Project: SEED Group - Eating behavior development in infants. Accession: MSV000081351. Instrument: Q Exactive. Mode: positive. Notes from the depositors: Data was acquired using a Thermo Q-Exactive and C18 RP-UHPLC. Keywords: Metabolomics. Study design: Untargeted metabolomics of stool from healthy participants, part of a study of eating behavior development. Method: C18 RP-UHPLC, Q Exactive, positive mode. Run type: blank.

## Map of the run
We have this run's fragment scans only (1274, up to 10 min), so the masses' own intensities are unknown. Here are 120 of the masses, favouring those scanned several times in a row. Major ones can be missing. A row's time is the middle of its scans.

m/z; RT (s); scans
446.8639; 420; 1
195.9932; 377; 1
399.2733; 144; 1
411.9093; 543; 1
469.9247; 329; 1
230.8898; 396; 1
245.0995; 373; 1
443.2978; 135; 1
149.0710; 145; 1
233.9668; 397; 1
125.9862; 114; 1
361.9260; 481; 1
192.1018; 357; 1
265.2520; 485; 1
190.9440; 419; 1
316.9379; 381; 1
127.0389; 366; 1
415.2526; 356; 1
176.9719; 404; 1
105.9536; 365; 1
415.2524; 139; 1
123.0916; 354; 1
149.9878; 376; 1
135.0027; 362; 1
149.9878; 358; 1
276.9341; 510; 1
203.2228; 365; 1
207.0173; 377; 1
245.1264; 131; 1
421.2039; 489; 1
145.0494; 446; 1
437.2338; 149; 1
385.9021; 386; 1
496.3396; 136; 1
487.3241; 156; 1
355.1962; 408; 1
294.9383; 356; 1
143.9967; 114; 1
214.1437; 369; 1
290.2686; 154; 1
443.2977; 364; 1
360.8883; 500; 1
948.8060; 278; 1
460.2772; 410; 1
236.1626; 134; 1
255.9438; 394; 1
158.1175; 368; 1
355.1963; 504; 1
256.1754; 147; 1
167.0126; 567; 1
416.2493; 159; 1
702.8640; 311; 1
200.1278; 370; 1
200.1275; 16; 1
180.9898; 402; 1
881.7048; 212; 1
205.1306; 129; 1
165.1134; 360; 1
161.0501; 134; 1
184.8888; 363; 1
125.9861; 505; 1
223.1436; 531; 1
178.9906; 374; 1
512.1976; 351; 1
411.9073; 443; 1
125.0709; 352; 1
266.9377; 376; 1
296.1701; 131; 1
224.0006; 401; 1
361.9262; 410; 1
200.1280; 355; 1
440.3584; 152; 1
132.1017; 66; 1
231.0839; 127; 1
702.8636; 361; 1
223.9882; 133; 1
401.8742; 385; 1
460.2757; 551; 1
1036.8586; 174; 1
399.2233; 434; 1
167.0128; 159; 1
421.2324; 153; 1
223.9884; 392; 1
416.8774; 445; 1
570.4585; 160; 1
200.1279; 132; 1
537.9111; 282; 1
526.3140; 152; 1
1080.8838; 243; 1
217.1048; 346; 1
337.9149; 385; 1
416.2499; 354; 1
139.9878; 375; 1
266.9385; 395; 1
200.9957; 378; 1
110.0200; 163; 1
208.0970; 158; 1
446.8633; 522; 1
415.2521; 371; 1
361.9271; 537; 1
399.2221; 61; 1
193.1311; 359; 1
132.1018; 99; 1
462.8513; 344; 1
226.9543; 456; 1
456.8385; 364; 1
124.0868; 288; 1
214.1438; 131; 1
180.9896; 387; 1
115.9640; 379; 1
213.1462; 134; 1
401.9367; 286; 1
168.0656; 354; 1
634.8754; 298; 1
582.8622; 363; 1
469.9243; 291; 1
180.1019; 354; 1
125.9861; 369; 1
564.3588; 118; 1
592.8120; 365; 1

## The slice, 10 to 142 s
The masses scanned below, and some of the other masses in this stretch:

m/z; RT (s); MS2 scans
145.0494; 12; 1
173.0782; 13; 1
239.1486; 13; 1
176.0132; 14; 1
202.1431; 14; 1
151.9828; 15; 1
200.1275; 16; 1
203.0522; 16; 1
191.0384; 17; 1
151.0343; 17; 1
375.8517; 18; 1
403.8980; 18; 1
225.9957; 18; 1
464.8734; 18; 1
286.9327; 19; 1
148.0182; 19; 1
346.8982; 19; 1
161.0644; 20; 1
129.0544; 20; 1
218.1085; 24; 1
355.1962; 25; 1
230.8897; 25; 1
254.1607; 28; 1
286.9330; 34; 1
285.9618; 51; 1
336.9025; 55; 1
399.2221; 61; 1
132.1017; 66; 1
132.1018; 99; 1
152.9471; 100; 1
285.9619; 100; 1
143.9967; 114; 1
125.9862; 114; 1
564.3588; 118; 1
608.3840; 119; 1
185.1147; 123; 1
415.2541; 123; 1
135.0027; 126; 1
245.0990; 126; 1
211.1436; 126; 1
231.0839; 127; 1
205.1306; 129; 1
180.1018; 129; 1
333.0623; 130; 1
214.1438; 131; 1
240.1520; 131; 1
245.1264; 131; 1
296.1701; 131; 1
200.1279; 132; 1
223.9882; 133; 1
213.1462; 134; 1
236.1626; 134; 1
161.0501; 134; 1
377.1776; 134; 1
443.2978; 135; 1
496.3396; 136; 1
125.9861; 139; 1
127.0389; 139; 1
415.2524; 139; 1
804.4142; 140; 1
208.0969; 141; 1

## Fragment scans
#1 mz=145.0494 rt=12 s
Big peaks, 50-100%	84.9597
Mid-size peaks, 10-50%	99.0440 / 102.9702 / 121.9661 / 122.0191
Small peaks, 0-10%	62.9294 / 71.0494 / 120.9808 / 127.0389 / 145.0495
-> Ion formula probably C6H9O4+. Much of the strong signal is not assigned to this ion.

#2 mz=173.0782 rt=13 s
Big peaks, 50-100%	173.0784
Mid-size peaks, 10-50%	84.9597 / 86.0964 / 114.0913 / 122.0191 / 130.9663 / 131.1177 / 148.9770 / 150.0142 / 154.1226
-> Unknown.

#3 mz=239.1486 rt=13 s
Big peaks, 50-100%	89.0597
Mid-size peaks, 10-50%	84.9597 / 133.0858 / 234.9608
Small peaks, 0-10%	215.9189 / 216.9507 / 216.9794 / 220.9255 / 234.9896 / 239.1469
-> Likely pentaethylene glycol, OCCOCCOCCOCCOCCO (C10H22O6, [M+H]+). Likely class: Organooxygen compounds.
Peak formulas, by exact mass: 89.0597: C4H9O2+ from *CCOCCO | 133.0858: C6H13O3+ from *CCOCCOCCO | 239.1469: C10H23O6+ (precursor)
Possible structures for C10H22O6 [M+H]+ (probability): 0.85 pentaethylene glycol, OCCOCCOCCOCCOCCO | 0.15 none of these

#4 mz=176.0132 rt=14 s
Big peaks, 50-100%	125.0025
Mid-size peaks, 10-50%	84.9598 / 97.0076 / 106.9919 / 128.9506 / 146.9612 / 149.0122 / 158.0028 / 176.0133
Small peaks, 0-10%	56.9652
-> Likely calcium adduct ion: CaC6H6N3O+.

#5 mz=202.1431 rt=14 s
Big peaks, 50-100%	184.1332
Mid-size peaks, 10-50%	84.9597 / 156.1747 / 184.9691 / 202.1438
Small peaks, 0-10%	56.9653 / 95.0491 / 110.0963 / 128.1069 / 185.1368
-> Ion formula probably C10H20NO3+.
Peak formulas, by exact mass: 95.0491: C6H7O+ | 110.0963: C7H12N+ loss of C3H8O3 | 128.1069: C7H14NO+ loss of C3H6O2 | 184.1332: C10H18NO2+ loss of H2O | 202.1438: C10H20NO3+ (precursor)

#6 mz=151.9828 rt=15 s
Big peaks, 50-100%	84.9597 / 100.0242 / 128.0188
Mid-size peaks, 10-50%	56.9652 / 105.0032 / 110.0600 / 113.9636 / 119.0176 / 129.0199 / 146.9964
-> No annotation.

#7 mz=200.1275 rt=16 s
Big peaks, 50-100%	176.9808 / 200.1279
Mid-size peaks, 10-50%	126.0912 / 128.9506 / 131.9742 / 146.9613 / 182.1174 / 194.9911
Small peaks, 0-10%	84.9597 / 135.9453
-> Ion formula C10H18NO3+; adduct and structure open. A better scan would help confirm this.

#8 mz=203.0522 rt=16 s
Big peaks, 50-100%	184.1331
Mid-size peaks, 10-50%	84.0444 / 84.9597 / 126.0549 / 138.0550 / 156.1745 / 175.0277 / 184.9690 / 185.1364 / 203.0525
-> Ion formula probably C6H12NaO6+. A better scan would help confirm this. Much of the strong signal is not assigned to this ion.

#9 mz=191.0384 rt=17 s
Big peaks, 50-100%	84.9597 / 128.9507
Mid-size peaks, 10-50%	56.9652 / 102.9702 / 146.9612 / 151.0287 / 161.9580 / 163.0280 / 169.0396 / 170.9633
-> Reads as inorganic or metal-containing ion.

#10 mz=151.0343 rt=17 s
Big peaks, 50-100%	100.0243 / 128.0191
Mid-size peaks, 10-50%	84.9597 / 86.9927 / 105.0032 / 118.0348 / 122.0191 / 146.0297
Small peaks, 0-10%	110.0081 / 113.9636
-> Unknown.

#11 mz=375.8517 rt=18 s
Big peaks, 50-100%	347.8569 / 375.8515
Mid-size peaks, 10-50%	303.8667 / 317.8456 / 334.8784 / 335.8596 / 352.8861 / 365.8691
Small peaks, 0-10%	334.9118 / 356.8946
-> Reads as inorganic or metal-containing ion.

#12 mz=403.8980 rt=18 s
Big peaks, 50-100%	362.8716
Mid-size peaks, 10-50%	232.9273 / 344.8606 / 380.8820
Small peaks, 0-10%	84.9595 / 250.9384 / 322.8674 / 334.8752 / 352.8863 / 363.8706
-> Reads as inorganic or metal-containing ion.

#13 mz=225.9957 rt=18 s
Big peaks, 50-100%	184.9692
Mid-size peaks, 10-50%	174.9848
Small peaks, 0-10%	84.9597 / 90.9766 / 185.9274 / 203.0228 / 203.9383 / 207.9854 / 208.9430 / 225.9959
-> Reads as inorganic or metal-containing ion.

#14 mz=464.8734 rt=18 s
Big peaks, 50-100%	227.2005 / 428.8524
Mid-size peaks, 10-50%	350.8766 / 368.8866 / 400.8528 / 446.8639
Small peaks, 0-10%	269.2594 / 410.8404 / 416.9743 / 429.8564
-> Reads as inorganic or metal-containing ion.

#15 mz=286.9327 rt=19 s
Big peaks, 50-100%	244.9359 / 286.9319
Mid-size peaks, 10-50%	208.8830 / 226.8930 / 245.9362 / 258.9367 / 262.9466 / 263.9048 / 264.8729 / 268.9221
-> Reads as inorganic or metal-containing ion.

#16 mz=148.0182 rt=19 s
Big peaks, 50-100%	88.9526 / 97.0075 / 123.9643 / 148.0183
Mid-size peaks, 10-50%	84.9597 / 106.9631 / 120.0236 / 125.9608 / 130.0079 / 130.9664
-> Mass differences fit H2O to 130.0079, CO to 120.0236.

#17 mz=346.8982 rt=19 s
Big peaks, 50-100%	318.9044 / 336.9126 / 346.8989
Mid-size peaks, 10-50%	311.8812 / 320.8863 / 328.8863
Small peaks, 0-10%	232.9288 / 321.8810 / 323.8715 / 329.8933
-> Reads as inorganic or metal-containing ion.

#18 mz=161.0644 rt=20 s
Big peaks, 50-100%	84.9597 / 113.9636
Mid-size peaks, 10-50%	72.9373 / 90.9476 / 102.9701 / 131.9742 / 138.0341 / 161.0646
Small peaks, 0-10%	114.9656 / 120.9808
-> Not annotated.

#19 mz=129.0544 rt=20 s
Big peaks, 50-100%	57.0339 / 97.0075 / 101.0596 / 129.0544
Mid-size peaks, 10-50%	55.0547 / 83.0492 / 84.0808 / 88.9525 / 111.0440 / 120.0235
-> Mass differences fit H2O to 111.0440, CO to 101.0596, CH2O2 to 83.0492, C2H2O3 to 55.0547. Small ions: 111.0440 C6H7O2+, 101.0596 C5H9O2+, 83.0492 C5H7O+, 57.0339 C3H5O+, 55.0547 C4H7+.

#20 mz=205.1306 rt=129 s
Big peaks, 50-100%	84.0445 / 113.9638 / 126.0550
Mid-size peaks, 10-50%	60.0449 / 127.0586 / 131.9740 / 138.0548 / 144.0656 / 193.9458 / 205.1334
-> Small ions: 144.0656 C6H10NO3+, 84.0445 C4H6NO+.

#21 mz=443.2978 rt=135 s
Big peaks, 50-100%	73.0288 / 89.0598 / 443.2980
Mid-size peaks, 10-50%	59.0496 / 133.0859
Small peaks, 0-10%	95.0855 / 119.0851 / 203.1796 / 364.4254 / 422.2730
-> Formula candidates: C22H44NaO7+, score 0.55. Top candidate: [M+Na]+ of C22H44O7. Assuming C22H44NaO7+: fragment formulas: 203.1796 C15H23+, 133.0859 C6H13O3+, 119.0851 C9H11+, 95.0855 C7H11+, 89.0598 C4H9O2+, 73.0288 C3H5O2+, 59.0496 C3H7O+.

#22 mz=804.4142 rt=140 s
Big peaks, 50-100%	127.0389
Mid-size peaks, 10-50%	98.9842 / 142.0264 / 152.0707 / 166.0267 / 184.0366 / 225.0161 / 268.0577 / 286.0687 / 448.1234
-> Small ions: 152.0707 C8H10NO2+, 127.0389 C6H7O3+.

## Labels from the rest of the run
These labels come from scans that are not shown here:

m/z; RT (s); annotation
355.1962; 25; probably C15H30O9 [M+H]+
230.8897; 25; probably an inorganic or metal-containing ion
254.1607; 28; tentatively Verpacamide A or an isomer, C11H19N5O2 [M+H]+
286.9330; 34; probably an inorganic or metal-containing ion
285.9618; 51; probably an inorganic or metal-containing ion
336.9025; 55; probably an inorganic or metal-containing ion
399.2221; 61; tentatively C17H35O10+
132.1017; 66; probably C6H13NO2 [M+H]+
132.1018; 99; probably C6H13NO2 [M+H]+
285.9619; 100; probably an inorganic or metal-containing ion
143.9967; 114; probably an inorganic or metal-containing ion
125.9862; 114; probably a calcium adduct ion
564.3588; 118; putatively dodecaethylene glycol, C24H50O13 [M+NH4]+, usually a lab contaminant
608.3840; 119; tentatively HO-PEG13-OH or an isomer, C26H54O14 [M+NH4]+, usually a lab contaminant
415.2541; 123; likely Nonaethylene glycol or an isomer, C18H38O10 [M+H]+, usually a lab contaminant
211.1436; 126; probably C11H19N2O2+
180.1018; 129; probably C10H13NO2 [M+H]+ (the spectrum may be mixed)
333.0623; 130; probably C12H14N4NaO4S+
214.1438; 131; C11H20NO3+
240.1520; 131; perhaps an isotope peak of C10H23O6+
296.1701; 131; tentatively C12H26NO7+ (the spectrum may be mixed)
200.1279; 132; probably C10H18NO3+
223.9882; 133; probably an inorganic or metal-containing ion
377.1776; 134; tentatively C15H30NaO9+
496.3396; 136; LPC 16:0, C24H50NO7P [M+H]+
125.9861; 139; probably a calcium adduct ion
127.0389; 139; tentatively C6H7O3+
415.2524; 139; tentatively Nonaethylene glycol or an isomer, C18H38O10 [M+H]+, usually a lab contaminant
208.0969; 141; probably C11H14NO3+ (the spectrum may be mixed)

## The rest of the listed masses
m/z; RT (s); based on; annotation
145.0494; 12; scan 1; tentatively C6H9O4+ (the spectrum may be mixed)
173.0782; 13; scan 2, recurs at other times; not assigned (perhaps background, or a peak's tail)
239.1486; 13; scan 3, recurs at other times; likely pentaethylene glycol, C10H22O6 [M+H]+, usually a lab contaminant (perhaps background, or a peak's tail)
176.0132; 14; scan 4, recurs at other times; probably a calcium adduct ion (perhaps background, or a peak's tail)
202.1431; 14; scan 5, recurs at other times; tentatively C10H20NO3+ (perhaps background, or a peak's tail)
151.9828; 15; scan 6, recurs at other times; not assigned (perhaps background, or a peak's tail)
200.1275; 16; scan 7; probably C10H18NO3+
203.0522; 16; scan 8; tentatively C6H12NaO6+ (the spectrum may be mixed)
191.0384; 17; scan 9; probably an inorganic or metal-containing ion
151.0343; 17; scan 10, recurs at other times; not assigned (perhaps background, or a peak's tail)
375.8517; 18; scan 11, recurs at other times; probably an inorganic or metal-containing ion (perhaps background, or a peak's tail)
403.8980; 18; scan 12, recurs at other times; probably an inorganic or metal-containing ion (perhaps background, or a peak's tail)
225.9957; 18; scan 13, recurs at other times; probably an inorganic or metal-containing ion (perhaps background, or a peak's tail)
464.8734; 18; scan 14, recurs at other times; probably an inorganic or metal-containing ion (perhaps background, or a peak's tail)
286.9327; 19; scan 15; probably an inorganic or metal-containing ion
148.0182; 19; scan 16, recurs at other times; not assigned (perhaps background, or a peak's tail)
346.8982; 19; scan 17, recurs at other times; probably an inorganic or metal-containing ion (perhaps background, or a peak's tail)
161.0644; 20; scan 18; not assigned
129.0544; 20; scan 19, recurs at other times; not assigned (perhaps background, or a peak's tail)
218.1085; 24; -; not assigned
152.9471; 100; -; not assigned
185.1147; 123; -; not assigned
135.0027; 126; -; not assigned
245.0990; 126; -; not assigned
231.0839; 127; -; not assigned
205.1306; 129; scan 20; not assigned
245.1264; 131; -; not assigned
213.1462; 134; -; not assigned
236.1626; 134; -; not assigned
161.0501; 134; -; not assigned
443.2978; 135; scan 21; not assigned
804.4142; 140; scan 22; not assigned